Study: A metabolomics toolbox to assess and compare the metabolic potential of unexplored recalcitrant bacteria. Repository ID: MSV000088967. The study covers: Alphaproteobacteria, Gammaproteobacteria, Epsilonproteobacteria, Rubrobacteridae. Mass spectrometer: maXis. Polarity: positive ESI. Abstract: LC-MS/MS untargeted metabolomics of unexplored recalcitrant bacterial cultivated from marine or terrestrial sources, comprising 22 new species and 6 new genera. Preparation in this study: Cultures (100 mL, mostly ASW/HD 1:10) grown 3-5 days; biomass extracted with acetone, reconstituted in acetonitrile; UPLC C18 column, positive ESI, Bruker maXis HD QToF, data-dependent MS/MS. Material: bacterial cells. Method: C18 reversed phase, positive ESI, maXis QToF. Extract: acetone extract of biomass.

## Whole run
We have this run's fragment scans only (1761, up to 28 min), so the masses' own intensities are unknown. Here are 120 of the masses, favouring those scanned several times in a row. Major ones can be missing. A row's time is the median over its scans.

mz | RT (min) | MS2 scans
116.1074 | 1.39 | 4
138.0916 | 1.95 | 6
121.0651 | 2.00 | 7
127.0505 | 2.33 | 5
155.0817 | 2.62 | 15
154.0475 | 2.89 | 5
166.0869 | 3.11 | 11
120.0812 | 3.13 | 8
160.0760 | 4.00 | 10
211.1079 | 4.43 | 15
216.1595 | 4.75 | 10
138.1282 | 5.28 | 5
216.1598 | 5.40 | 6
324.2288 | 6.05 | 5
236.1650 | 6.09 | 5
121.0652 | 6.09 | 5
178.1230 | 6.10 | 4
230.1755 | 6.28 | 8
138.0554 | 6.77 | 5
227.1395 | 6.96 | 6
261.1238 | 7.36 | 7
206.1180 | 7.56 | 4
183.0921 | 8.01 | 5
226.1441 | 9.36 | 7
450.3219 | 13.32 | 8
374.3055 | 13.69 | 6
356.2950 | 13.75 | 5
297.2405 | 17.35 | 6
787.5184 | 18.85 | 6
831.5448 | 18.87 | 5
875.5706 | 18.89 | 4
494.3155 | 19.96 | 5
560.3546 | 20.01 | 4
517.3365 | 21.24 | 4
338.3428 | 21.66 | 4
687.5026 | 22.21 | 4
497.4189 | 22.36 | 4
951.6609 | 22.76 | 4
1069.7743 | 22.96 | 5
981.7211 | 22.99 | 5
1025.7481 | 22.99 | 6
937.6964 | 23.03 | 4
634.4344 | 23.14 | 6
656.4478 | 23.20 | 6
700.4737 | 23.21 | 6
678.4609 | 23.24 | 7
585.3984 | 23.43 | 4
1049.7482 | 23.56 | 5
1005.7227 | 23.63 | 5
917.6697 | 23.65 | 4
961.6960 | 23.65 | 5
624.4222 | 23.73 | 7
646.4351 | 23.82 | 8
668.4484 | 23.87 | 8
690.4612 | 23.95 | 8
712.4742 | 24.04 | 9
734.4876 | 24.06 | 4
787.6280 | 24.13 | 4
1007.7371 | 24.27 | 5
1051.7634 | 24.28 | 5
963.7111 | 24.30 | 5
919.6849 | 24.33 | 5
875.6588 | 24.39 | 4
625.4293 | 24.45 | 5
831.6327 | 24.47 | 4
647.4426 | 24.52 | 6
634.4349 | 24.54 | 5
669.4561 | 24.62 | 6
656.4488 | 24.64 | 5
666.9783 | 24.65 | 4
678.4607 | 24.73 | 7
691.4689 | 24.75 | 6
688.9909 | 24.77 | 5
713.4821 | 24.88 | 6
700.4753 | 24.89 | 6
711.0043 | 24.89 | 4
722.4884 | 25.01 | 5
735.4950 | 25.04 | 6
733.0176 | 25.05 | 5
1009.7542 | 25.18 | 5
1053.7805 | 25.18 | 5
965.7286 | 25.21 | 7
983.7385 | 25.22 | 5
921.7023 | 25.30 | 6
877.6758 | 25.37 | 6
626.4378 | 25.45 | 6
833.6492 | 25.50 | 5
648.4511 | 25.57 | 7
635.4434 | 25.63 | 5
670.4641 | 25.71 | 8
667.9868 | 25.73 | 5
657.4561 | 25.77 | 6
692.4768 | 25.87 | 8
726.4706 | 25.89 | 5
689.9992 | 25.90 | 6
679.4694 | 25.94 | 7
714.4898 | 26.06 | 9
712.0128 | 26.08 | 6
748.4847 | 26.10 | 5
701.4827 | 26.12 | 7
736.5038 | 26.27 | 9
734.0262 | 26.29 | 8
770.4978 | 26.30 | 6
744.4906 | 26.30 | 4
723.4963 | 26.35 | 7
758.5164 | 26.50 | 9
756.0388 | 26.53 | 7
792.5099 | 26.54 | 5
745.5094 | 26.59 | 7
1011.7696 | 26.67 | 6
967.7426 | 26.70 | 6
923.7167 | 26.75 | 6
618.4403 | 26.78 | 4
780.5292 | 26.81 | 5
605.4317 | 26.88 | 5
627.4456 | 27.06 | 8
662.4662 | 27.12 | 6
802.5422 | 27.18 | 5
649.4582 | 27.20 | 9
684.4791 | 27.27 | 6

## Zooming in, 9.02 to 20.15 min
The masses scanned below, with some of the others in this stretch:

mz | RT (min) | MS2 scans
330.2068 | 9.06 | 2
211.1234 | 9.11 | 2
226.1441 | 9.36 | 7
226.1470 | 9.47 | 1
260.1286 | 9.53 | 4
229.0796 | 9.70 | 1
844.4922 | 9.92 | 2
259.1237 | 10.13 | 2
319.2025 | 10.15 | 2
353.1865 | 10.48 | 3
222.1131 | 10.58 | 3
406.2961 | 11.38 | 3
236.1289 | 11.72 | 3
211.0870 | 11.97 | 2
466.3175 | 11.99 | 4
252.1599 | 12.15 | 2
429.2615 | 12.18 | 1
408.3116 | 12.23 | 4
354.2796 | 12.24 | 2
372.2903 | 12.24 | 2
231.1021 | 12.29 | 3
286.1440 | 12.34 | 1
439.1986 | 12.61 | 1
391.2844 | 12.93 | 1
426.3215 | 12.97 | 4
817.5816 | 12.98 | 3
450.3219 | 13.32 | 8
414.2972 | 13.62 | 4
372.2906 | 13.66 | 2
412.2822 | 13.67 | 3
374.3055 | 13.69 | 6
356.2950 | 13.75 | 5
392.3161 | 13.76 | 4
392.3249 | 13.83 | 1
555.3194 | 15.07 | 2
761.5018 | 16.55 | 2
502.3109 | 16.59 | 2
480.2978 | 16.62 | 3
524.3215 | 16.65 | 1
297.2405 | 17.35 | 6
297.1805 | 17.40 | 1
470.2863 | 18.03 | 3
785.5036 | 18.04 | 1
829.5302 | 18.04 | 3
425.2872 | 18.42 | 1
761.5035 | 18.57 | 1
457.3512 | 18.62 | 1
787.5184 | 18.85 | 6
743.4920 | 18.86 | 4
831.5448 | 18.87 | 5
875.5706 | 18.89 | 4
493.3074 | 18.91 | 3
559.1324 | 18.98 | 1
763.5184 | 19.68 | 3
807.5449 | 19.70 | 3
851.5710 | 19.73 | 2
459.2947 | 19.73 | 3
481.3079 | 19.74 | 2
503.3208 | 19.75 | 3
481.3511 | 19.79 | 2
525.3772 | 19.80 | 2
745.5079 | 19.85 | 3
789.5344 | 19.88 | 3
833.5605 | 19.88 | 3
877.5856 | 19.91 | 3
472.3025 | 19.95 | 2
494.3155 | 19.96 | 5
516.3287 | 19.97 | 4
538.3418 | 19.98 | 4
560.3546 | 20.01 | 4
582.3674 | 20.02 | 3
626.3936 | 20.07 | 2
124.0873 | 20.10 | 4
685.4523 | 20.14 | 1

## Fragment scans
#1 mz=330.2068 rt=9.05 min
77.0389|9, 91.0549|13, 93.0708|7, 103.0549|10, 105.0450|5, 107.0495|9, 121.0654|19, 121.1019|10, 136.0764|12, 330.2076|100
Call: Ion formula C20H28NO3+; adduct and structure open.
Peaks: m/z 330.2076 C20H28NO3+ (precursor); m/z 136.0764 C8H10NO+; m/z 121.1019 C9H13+; m/z 121.0654 C8H9O+; m/z 107.0495 C7H7O+; m/z 103.0549 C8H7+; m/z 93.0708 C7H9+; m/z 91.0549 C7H7+; m/z 77.0389 C6H5+

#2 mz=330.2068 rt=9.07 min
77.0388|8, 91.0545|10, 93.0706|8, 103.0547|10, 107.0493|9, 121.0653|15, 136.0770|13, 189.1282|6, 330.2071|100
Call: Ion formula C20H28NO3+; adduct and structure open.
Peaks: m/z 330.2071 C20H28NO3+ (precursor); m/z 189.1282 C13H17O+; m/z 136.0770 C8H10NO+; m/z 121.0653 C8H9O+; m/z 107.0493 C7H7O+; m/z 103.0547 C8H7+; m/z 93.0706 C7H9+; m/z 91.0545 C7H7+; m/z 77.0388 C6H5+

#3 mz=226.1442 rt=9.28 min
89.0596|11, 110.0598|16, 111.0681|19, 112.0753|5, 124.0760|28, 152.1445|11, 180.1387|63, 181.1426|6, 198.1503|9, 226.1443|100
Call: C12H20NO3+; most likely C12H19NO3 as [M+H]+. No structure assigned. Class: Carboxylic acids and derivatives.
Peaks: m/z 226.1443 C12H20NO3+ (precursor); m/z 198.1503 C11H20NO2+ (loss of CO); m/z 180.1387 C11H18NO+ (loss of CH2O2); m/z 152.1445 C10H18N+ (loss of C2H2O3); m/z 124.0760 C7H10NO+; m/z 112.0753 C6H10NO+; m/z 110.0598 C6H8NO+

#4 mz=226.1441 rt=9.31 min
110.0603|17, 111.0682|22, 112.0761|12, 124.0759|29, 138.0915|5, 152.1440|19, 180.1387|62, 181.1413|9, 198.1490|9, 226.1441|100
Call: C12H20NO3+; most likely C12H19NO3 as [M+H]+. No structure assigned. Class: Carboxylic acids and derivatives.
Peaks: m/z 226.1441 C12H20NO3+ (precursor); m/z 198.1490 C11H20NO2+ (loss of CO); m/z 180.1387 C11H18NO+ (loss of CH2O2); m/z 152.1440 C10H18N+ (loss of C2H2O3); m/z 138.0915 C8H12NO+ (loss of C4H8O2); m/z 124.0759 C7H10NO+; m/z 112.0761 C6H10NO+; m/z 110.0603 C6H8NO+

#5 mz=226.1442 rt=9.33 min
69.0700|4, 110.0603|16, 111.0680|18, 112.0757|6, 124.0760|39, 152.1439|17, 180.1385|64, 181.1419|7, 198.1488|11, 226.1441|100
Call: C12H20NO3+; most likely C12H19NO3 as [M+H]+. No structure assigned. Class: Carboxylic acids and derivatives.
Peaks: m/z 226.1441 C12H20NO3+ (precursor); m/z 198.1488 C11H20NO2+ (loss of CO); m/z 180.1385 C11H18NO+ (loss of CH2O2); m/z 152.1439 C10H18N+ (loss of C2H2O3); m/z 124.0760 C7H10NO+; m/z 112.0757 C6H10NO+; m/z 110.0603 C6H8NO+; m/z 69.0700 C5H9+

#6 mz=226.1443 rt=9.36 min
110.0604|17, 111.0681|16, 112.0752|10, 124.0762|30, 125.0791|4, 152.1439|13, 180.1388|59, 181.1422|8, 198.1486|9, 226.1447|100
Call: C12H20NO3+; most likely C12H19NO3 as [M+H]+. No structure assigned. Class: Carboxylic acids and derivatives.
Peaks: m/z 226.1447 C12H20NO3+ (precursor); m/z 198.1486 C11H20NO2+ (loss of CO); m/z 180.1388 C11H18NO+ (loss of CH2O2); m/z 152.1439 C10H18N+ (loss of C2H2O3); m/z 124.0762 C7H10NO+; m/z 112.0752 C6H10NO+; m/z 110.0604 C6H8NO+

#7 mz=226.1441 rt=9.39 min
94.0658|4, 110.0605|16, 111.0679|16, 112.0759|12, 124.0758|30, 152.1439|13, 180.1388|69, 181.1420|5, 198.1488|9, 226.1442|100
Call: C12H20NO3+; most likely C12H19NO3 as [M+H]+. No structure assigned. Class: Carboxylic acids and derivatives.
Peaks: m/z 226.1442 C12H20NO3+ (precursor); m/z 198.1488 C11H20NO2+ (loss of CO); m/z 180.1388 C11H18NO+ (loss of CH2O2); m/z 152.1439 C10H18N+ (loss of C2H2O3); m/z 124.0758 C7H10NO+; m/z 112.0759 C6H10NO+; m/z 110.0605 C6H8NO+; m/z 94.0658 C6H8N+

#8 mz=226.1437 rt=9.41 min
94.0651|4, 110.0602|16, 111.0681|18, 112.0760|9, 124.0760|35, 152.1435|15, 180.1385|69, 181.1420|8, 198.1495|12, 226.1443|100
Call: C12H20NO3+; most likely C12H19NO3 as [M+H]+. No structure assigned. Class: Carboxylic acids and derivatives.
Peaks: m/z 226.1443 C12H20NO3+ (precursor); m/z 198.1495 C11H20NO2+ (loss of CO); m/z 180.1385 C11H18NO+ (loss of CH2O2); m/z 152.1435 C10H18N+ (loss of C2H2O3); m/z 124.0760 C7H10NO+; m/z 112.0760 C6H10NO+; m/z 110.0602 C6H8NO+; m/z 94.0651 C6H8N+

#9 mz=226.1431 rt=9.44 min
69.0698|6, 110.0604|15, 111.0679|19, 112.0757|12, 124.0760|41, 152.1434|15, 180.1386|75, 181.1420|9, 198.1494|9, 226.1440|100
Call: C12H20NO3+; most likely C12H19NO3 as [M+H]+. No structure assigned. Class: Carboxylic acids and derivatives.
Peaks: m/z 226.1440 C12H20NO3+ (precursor); m/z 198.1494 C11H20NO2+ (loss of CO); m/z 180.1386 C11H18NO+ (loss of CH2O2); m/z 152.1434 C10H18N+ (loss of C2H2O3); m/z 124.0760 C7H10NO+; m/z 112.0757 C6H10NO+; m/z 110.0604 C6H8NO+; m/z 69.0698 C5H9+

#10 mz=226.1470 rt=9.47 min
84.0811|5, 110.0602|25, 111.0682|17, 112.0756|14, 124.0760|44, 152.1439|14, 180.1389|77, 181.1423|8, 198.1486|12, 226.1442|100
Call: C12H20NO3+; most likely C12H19NO3 as [M+H]+. No structure assigned. Class: Carboxylic acids and derivatives.
Peaks: m/z 226.1442 C12H20NO3+ (precursor); m/z 198.1486 C11H20NO2+ (loss of CO); m/z 180.1389 C11H18NO+ (loss of CH2O2); m/z 152.1439 C10H18N+ (loss of C2H2O3); m/z 124.0760 C7H10NO+; m/z 112.0756 C6H10NO+; m/z 110.0602 C6H8NO+; m/z 84.0811 C5H10N+

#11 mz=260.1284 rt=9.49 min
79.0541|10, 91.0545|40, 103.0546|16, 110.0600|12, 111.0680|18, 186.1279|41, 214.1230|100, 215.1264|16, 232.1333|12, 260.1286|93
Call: C15H18NO3+; most likely C15H17NO3 as [M+H]+. No structure assigned. Class: Carboxylic acids and derivatives.
Peaks: m/z 260.1286 C15H18NO3+ (precursor); m/z 232.1333 C14H18NO2+ (loss of CO); m/z 214.1230 C14H16NO+ (loss of CH2O2); m/z 186.1279 C13H16N+ (loss of C2H2O3); m/z 110.0600 C6H8NO+; m/z 103.0546 C8H7+; m/z 91.0545 C7H7+; m/z 79.0541 C6H7+

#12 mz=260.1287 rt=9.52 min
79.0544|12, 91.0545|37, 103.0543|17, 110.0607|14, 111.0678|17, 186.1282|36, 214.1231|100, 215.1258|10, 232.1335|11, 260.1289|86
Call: C15H18NO3+; most likely C15H17NO3 as [M+H]+. No structure assigned. Class: Carboxylic acids and derivatives.
Peaks: m/z 260.1289 C15H18NO3+ (precursor); m/z 232.1335 C14H18NO2+ (loss of CO); m/z 214.1231 C14H16NO+ (loss of CH2O2); m/z 186.1282 C13H16N+ (loss of C2H2O3); m/z 110.0607 C6H8NO+; m/z 103.0543 C8H7+; m/z 91.0545 C7H7+; m/z 79.0544 C6H7+

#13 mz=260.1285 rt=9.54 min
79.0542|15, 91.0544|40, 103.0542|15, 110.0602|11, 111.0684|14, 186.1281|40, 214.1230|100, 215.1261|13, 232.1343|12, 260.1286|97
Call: C15H18NO3+; most likely C15H17NO3 as [M+H]+. No structure assigned. Class: Carboxylic acids and derivatives.
Peaks: m/z 260.1286 C15H18NO3+ (precursor); m/z 232.1343 C14H18NO2+ (loss of CO); m/z 214.1230 C14H16NO+ (loss of CH2O2); m/z 186.1281 C13H16N+ (loss of C2H2O3); m/z 110.0602 C6H8NO+; m/z 103.0542 C8H7+; m/z 91.0544 C7H7+; m/z 79.0542 C6H7+

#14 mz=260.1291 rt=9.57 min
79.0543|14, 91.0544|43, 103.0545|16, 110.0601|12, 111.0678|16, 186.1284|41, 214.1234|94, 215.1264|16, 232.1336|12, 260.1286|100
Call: C15H18NO3+; most likely C15H17NO3 as [M+H]+. No structure assigned. Class: Carboxylic acids and derivatives.
Peaks: m/z 260.1286 C15H18NO3+ (precursor); m/z 232.1336 C14H18NO2+ (loss of CO); m/z 214.1234 C14H16NO+ (loss of CH2O2); m/z 186.1284 C13H16N+ (loss of C2H2O3); m/z 110.0601 C6H8NO+; m/z 103.0545 C8H7+; m/z 91.0544 C7H7+; m/z 79.0543 C6H7+

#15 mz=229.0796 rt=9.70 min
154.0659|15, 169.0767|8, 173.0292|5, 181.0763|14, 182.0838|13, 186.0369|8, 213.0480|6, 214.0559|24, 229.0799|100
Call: C13H13N2S+; most likely C13H12N2S as [M+H]+. No structure assigned.
Peaks: m/z 229.0799 C13H13N2S+ (precursor); m/z 214.0559 C12H10N2S+•; m/z 213.0480 C12H9N2S+ (loss of CH4); m/z 186.0369 C11H8NS+ (loss of C2H5N); m/z 182.0838 C12H10N2+•; m/z 181.0763 C12H9N2+ (loss of CH4S); m/z 173.0292 C10H7NS+•; m/z 169.0767 C11H9N2+ (loss of C2H4S); m/z 154.0659 C11H8N+ (loss of C2H5NS)
Ranked candidates for C13H12N2S [M+H]+: 0.23 1-methyl-4-methylthio-beta-carboline, CSc1cnc(C)c2[nH]c3ccccc3c12; 0.77 other

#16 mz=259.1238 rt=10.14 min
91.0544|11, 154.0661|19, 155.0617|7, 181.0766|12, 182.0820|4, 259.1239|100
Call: C18H15N2+; most likely C18H14N2 as [M+H]+. No structure assigned.
Peaks: m/z 259.1239 C18H15N2+ (precursor); m/z 181.0766 C12H9N2+ (loss of C6H6); m/z 155.0617 C10H7N2+; m/z 154.0661 C11H8N+; m/z 91.0544 C7H7+
Ranked candidates for C18H14N2 [M+H]+: 0.25 1-benzyl-9H-pyrido[3,4-b]indole, c1ccc(Cc2nccc3c2[nH]c2ccccc23)cc1; 0.08 Marinoquinoline C, c1ccc(Cc2nc3ccccc3c3cc[nH]c23)cc1; 0.67 other

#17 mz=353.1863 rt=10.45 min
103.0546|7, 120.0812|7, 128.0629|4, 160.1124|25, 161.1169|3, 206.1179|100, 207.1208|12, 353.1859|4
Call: C21H25N2O3+; most likely C21H24N2O3 as [M+H]+. No structure assigned. Class: Carboxylic acids and derivatives.
Peaks: m/z 353.1859 C21H25N2O3+ (precursor); m/z 206.1179 C12H16NO2+; m/z 160.1124 C11H14N+; m/z 120.0812 C8H10N+; m/z 103.0546 C8H7+
Ranked candidates for C21H24N2O3 [M+H]+: 0.14 NC(Cc1ccccc1)C(=O)N1CCC(C(=O)O)(c2ccccc2)CC1 (in silico); 0.04 CC1(C)NC(Cc2ccccc2)C(=O)N1C(Cc1ccccc1)C(=O)O; 0.82 other

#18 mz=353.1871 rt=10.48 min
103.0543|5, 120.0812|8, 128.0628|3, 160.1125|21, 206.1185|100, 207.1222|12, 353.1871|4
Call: C21H25N2O3+; most likely C21H24N2O3 as [M+H]+. No structure assigned. Class: Carboxylic acids and derivatives.
Peaks: m/z 353.1871 C21H25N2O3+ (precursor); m/z 206.1185 C12H16NO2+; m/z 160.1125 C11H14N+; m/z 120.0812 C8H10N+; m/z 103.0543 C8H7+
Ranked candidates for C21H24N2O3 [M+H]+: 0.14 NC(Cc1ccccc1)C(=O)N1CCC(C(=O)O)(c2ccccc2)CC1 (in silico); 0.04 CC1(C)NC(Cc2ccccc2)C(=O)N1C(Cc1ccccc1)C(=O)O; 0.82 other

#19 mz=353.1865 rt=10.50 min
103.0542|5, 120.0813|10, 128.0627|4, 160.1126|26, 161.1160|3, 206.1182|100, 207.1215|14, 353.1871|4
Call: C21H25N2O3+; most likely C21H24N2O3 as [M+H]+. No structure assigned. Class: Carboxylic acids and derivatives.
Peaks: m/z 353.1871 C21H25N2O3+ (precursor); m/z 206.1182 C12H16NO2+; m/z 160.1126 C11H14N+; m/z 120.0813 C8H10N+; m/z 103.0542 C8H7+
Ranked candidates for C21H24N2O3 [M+H]+: 0.14 NC(Cc1ccccc1)C(=O)N1CCC(C(=O)O)(c2ccccc2)CC1 (in silico); 0.04 CC1(C)NC(Cc2ccccc2)C(=O)N1C(Cc1ccccc1)C(=O)O; 0.82 other

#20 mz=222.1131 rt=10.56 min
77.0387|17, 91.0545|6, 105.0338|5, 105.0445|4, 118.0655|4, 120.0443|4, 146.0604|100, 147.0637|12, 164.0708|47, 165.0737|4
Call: C12H16NO3+; most likely C12H15NO3 as [M+H]+. No structure assigned. Class: Benzene and substituted derivatives.
Peaks: m/z 164.0708 C9H10NO2+ (loss of C3H6O); m/z 146.0604 C9H8NO+ (loss of C3H8O2); m/z 120.0443 C7H6NO+; m/z 118.0655 C8H8N+; m/z 105.0338 C7H5O+; m/z 91.0545 C7H7+; m/z 77.0387 C6H5+
Ranked candidates for C12H15NO3 [M+H]+: 0.22 CC(=O)CC(C)Nc1ccccc1C(=O)O (in silico); 0.78 other

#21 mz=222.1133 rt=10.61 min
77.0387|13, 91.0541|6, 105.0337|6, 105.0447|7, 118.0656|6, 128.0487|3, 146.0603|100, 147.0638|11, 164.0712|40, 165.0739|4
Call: C12H16NO3+; most likely C12H15NO3 as [M+H]+. No structure assigned. Class: Benzene and substituted derivatives.
Peaks: m/z 164.0712 C9H10NO2+ (loss of C3H6O); m/z 146.0603 C9H8NO+ (loss of C3H8O2); m/z 118.0656 C8H8N+; m/z 105.0337 C7H5O+; m/z 91.0541 C7H7+; m/z 77.0387 C6H5+
Ranked candidates for C12H15NO3 [M+H]+: 0.22 CC(=O)CC(C)Nc1ccccc1C(=O)O (in silico); 0.78 other

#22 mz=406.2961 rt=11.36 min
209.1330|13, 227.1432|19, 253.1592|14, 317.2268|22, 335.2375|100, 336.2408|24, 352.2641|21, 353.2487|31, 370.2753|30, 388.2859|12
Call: Ion formula C24H40NO4+; adduct and structure open. Class: Steroids and steroid derivatives.
Peaks: m/z 388.2859 C24H38NO3+ (loss of H2O); m/z 370.2753 C24H36NO2+ (loss of 2 H2O); m/z 353.2487 C24H33O2+ (loss of 2 H2O + NH3); m/z 352.2641 C24H34NO+ (loss of 3 H2O); m/z 335.2375 C24H31O+; m/z 317.2268 C24H29+; m/z 209.1330 C16H17+

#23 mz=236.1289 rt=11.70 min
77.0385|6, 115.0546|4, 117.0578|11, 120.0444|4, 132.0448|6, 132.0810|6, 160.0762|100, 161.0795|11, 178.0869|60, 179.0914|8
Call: C13H18NO3+; most likely C13H17NO3 as [M+H]+. No structure assigned.
Peaks: m/z 178.0869 C10H12NO2+ (loss of C3H6O); m/z 160.0762 C10H10NO+ (loss of C3H8O2); m/z 132.0810 C9H10N+; m/z 132.0448 C8H6NO+; m/z 120.0444 C7H6NO+; m/z 117.0578 C8H7N+•; m/z 115.0546 C9H7+; m/z 77.0385 C6H5+

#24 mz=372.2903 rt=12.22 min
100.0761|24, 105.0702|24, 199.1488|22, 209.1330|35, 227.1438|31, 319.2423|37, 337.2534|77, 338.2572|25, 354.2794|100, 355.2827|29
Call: [M+H-2H2O]+ of C24H41NO4; a weak lead is CC(CCC(N)=O)C1CCC2C3C(O)CC4CC(O)CCC4(C)C3CC(O)C12C or something close to it. Class: Steroids and steroid derivatives.
Peaks: m/z 354.2794 C24H36NO+ (loss of H2O); m/z 337.2534 C24H33O+ (loss of H2O + NH3); m/z 319.2423 C24H31+ (loss of 2 H2O + NH3); m/z 227.1438 C16H19O+; m/z 199.1488 C15H19+; m/z 105.0702 C8H9+; m/z 100.0761 C5H10NO+
Ranked candidates for C24H41NO4 [M+H-2H2O]+: 0.38 CC(CCC(N)=O)C1CCC2C3C(O)CC4CC(O)CCC4(C)C3CC(O)C12C; 0.62 other

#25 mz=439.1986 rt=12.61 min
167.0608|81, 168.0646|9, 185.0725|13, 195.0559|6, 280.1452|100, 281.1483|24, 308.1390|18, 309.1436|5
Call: C23H27N4O5+; most likely C23H26N4O5 as [M+H]+. No structure assigned. Class: Carboxylic acids and derivatives.
Peaks: m/z 308.1390 C18H18N3O2+; m/z 280.1452 C17H18N3O+; m/z 195.0559 C12H7N2O+; m/z 185.0725 C11H9N2O+; m/z 167.0608 C11H7N2+

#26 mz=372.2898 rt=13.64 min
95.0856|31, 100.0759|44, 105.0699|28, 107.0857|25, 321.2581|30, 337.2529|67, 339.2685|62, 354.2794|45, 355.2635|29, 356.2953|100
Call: Ion formula C24H38NO2+; adduct and structure open. Class: Steroids and steroid derivatives.
Peaks: m/z 355.2635 C24H35O2+ (loss of NH3); m/z 354.2794 C24H36NO+ (loss of H2O); m/z 337.2529 C24H33O+ (loss of H2O + NH3); m/z 107.0857 C8H11+; m/z 105.0699 C8H9+; m/z 100.0759 C5H10NO+; m/z 95.0856 C7H11+

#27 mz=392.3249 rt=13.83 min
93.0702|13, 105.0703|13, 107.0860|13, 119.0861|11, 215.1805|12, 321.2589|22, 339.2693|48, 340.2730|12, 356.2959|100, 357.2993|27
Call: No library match. Formula: undetermined. Fragments with one fitting formula: 119.0861 C9H11+, 107.0860 C8H11+, 105.0703 C8H9+, 93.0702 C7H9+.

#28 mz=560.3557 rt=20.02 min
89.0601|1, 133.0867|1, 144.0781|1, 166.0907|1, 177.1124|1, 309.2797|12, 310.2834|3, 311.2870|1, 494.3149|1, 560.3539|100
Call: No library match. Formula: undetermined. Fragments with one fitting formula: 133.0867 C6H13O3+, 89.0601 C4H9O2+.

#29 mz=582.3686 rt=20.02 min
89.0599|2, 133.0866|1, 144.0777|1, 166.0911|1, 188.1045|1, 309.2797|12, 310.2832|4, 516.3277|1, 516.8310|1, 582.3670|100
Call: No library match. Formula: undetermined. Fragments with one fitting formula: 133.0866 C6H13O3+, 89.0599 C4H9O2+.

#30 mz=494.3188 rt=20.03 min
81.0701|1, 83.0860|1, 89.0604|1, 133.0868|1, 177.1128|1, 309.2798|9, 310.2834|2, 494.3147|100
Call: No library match. Formula: undetermined. Fragments with one fitting formula: 133.0868 C6H13O3+, 89.0604 C4H9O2+, 83.0860 C6H11+, 81.0701 C6H9+.

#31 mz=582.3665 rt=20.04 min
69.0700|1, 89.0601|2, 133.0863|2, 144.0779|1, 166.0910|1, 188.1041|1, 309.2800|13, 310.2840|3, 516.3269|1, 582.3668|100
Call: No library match. Formula: undetermined. Fragments with one fitting formula: 89.0601 C4H9O2+, 69.0700 C5H9+.

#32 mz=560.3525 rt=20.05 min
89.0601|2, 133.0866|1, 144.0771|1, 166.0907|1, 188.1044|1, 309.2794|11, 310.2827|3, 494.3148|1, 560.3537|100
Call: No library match. Formula: undetermined. Fragments with one fitting formula: 133.0866 C6H13O3+, 89.0601 C4H9O2+.

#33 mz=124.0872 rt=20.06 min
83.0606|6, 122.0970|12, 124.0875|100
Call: Ion formula C6H10N3+; adduct and structure open. A better scan would help confirm this.

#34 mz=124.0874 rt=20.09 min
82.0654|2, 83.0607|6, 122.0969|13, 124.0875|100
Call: Best ion formula, uncertain: C6H10N3+.

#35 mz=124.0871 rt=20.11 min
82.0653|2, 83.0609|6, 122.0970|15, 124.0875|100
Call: Ion formula C6H10N3+; adduct and structure open.

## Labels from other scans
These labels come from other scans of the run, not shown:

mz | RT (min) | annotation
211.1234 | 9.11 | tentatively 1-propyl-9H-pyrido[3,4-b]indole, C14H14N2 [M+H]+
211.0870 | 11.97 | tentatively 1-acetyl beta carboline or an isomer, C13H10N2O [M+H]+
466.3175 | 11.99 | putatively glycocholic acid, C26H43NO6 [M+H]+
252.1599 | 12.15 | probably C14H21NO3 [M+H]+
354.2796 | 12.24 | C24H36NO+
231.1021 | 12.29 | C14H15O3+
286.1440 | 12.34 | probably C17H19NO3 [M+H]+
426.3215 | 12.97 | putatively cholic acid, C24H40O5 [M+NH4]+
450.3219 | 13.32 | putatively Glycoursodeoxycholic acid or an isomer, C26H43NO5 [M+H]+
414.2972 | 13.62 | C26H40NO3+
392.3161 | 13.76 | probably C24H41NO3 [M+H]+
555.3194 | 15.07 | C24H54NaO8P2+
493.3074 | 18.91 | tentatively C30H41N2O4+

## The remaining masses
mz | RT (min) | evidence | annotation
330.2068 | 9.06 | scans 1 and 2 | C20H28NO3+
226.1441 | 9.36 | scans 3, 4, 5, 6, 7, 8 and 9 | probably C12H19NO3 [M+H]+
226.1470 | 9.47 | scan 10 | probably C12H19NO3 [M+H]+
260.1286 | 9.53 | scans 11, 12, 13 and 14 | probably C15H17NO3 [M+H]+
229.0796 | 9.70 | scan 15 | probably C13H12N2S [M+H]+
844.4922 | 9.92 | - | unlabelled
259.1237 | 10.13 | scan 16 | probably C18H14N2 [M+H]+
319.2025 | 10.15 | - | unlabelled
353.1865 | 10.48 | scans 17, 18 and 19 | probably C21H24N2O3 [M+H]+
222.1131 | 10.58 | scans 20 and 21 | probably C12H15NO3 [M+H]+
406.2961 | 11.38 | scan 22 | C24H40NO4+
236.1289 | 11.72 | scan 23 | probably C13H17NO3 [M+H]+
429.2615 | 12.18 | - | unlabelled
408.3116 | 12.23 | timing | probably [M+H]+ of the molecule that gives 372.2903 (C24H41NO4)
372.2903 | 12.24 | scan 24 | tentatively CC(CCC(N)=O)C1CCC2C3C(O)CC4CC(O)CCC4(C)C3CC(O)C12C or an isomer, C24H41NO4 [M+H-2H2O]+
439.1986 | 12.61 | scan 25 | probably C23H26N4O5 [M+H]+
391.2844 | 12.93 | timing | probably [M+H-H2O]+ of the molecule that gives 426.3215 (putatively cholic acid)
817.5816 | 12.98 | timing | probably [2M+H]+ of the molecule that gives 426.3215 (putatively cholic acid)
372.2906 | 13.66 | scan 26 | C24H38NO2+
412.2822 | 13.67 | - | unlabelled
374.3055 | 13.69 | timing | probably [M+H-H2O]+ of the molecule that gives 392.3161 (C24H41NO3)
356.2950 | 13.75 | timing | probably [M+H-2H2O]+ of the molecule that gives 392.3161 (C24H41NO3)
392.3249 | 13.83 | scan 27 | unlabelled
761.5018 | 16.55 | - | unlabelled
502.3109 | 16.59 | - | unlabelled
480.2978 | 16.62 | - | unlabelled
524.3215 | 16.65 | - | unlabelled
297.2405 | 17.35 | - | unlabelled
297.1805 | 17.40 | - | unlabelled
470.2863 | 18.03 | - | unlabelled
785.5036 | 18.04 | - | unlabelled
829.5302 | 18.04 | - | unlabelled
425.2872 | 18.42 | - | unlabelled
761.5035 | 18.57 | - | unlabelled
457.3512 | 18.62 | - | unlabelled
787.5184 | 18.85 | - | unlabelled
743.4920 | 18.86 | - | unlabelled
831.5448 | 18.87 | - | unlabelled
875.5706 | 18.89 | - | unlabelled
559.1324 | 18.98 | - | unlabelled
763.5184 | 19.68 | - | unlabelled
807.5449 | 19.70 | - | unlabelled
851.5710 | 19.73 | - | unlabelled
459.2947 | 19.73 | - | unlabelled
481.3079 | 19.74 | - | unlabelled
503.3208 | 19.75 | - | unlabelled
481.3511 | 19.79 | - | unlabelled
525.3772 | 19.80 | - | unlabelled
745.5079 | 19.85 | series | probably a PEG-type polymer or detergent, in a series with steps of C2H4O
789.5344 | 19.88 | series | probably a PEG-type polymer or detergent, in a series with steps of C2H4O
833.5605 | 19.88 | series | probably a PEG-type polymer or detergent, in a series with steps of C2H4O
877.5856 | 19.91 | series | probably a PEG-type polymer or detergent, in a series with steps of C2H4O
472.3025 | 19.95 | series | probably a PEG-type polymer or detergent, in a series with steps of C2H4O
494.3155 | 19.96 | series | probably a PEG-type polymer or detergent, in a series with steps of C2H4O
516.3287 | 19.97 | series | probably a PEG-type polymer or detergent, in a series with steps of C2H4O
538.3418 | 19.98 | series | probably a PEG-type polymer or detergent, in a series with steps of C2H4O
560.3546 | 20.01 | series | probably a PEG-type polymer or detergent, in a series with steps of C2H4O
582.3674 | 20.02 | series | probably a PEG-type polymer or detergent, in a series with steps of C2H4O
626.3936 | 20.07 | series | probably a PEG-type polymer or detergent, in a series with steps of C2H4O
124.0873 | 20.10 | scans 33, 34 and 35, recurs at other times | probably C6H10N3+ (perhaps background, or a peak's tail)
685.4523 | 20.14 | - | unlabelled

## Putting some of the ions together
- At 12.24 min, 2 masses probably come from one molecule, tentatively CC(CCC(N)=O)C1CCC2C3C(O)CC4CC(O)CCC4(C)C3CC(O)C12C or an isomer (C24H41NO4): 372.2903 [M+H-2H2O]+ and 408.3116 [M+H]+.
- At 12.97 min, 3 masses probably come from one molecule, putatively cholic acid (C24H40O5): 426.3215 [M+NH4]+, 391.2844 [M+H-H2O]+ and 817.5816 [2M+H]+.
- At 13.76 min, 3 masses probably come from one molecule, C24H41NO3: 392.3161 [M+H]+, 374.3055 [M+H-H2O]+ and 356.2950 [M+H-2H2O]+.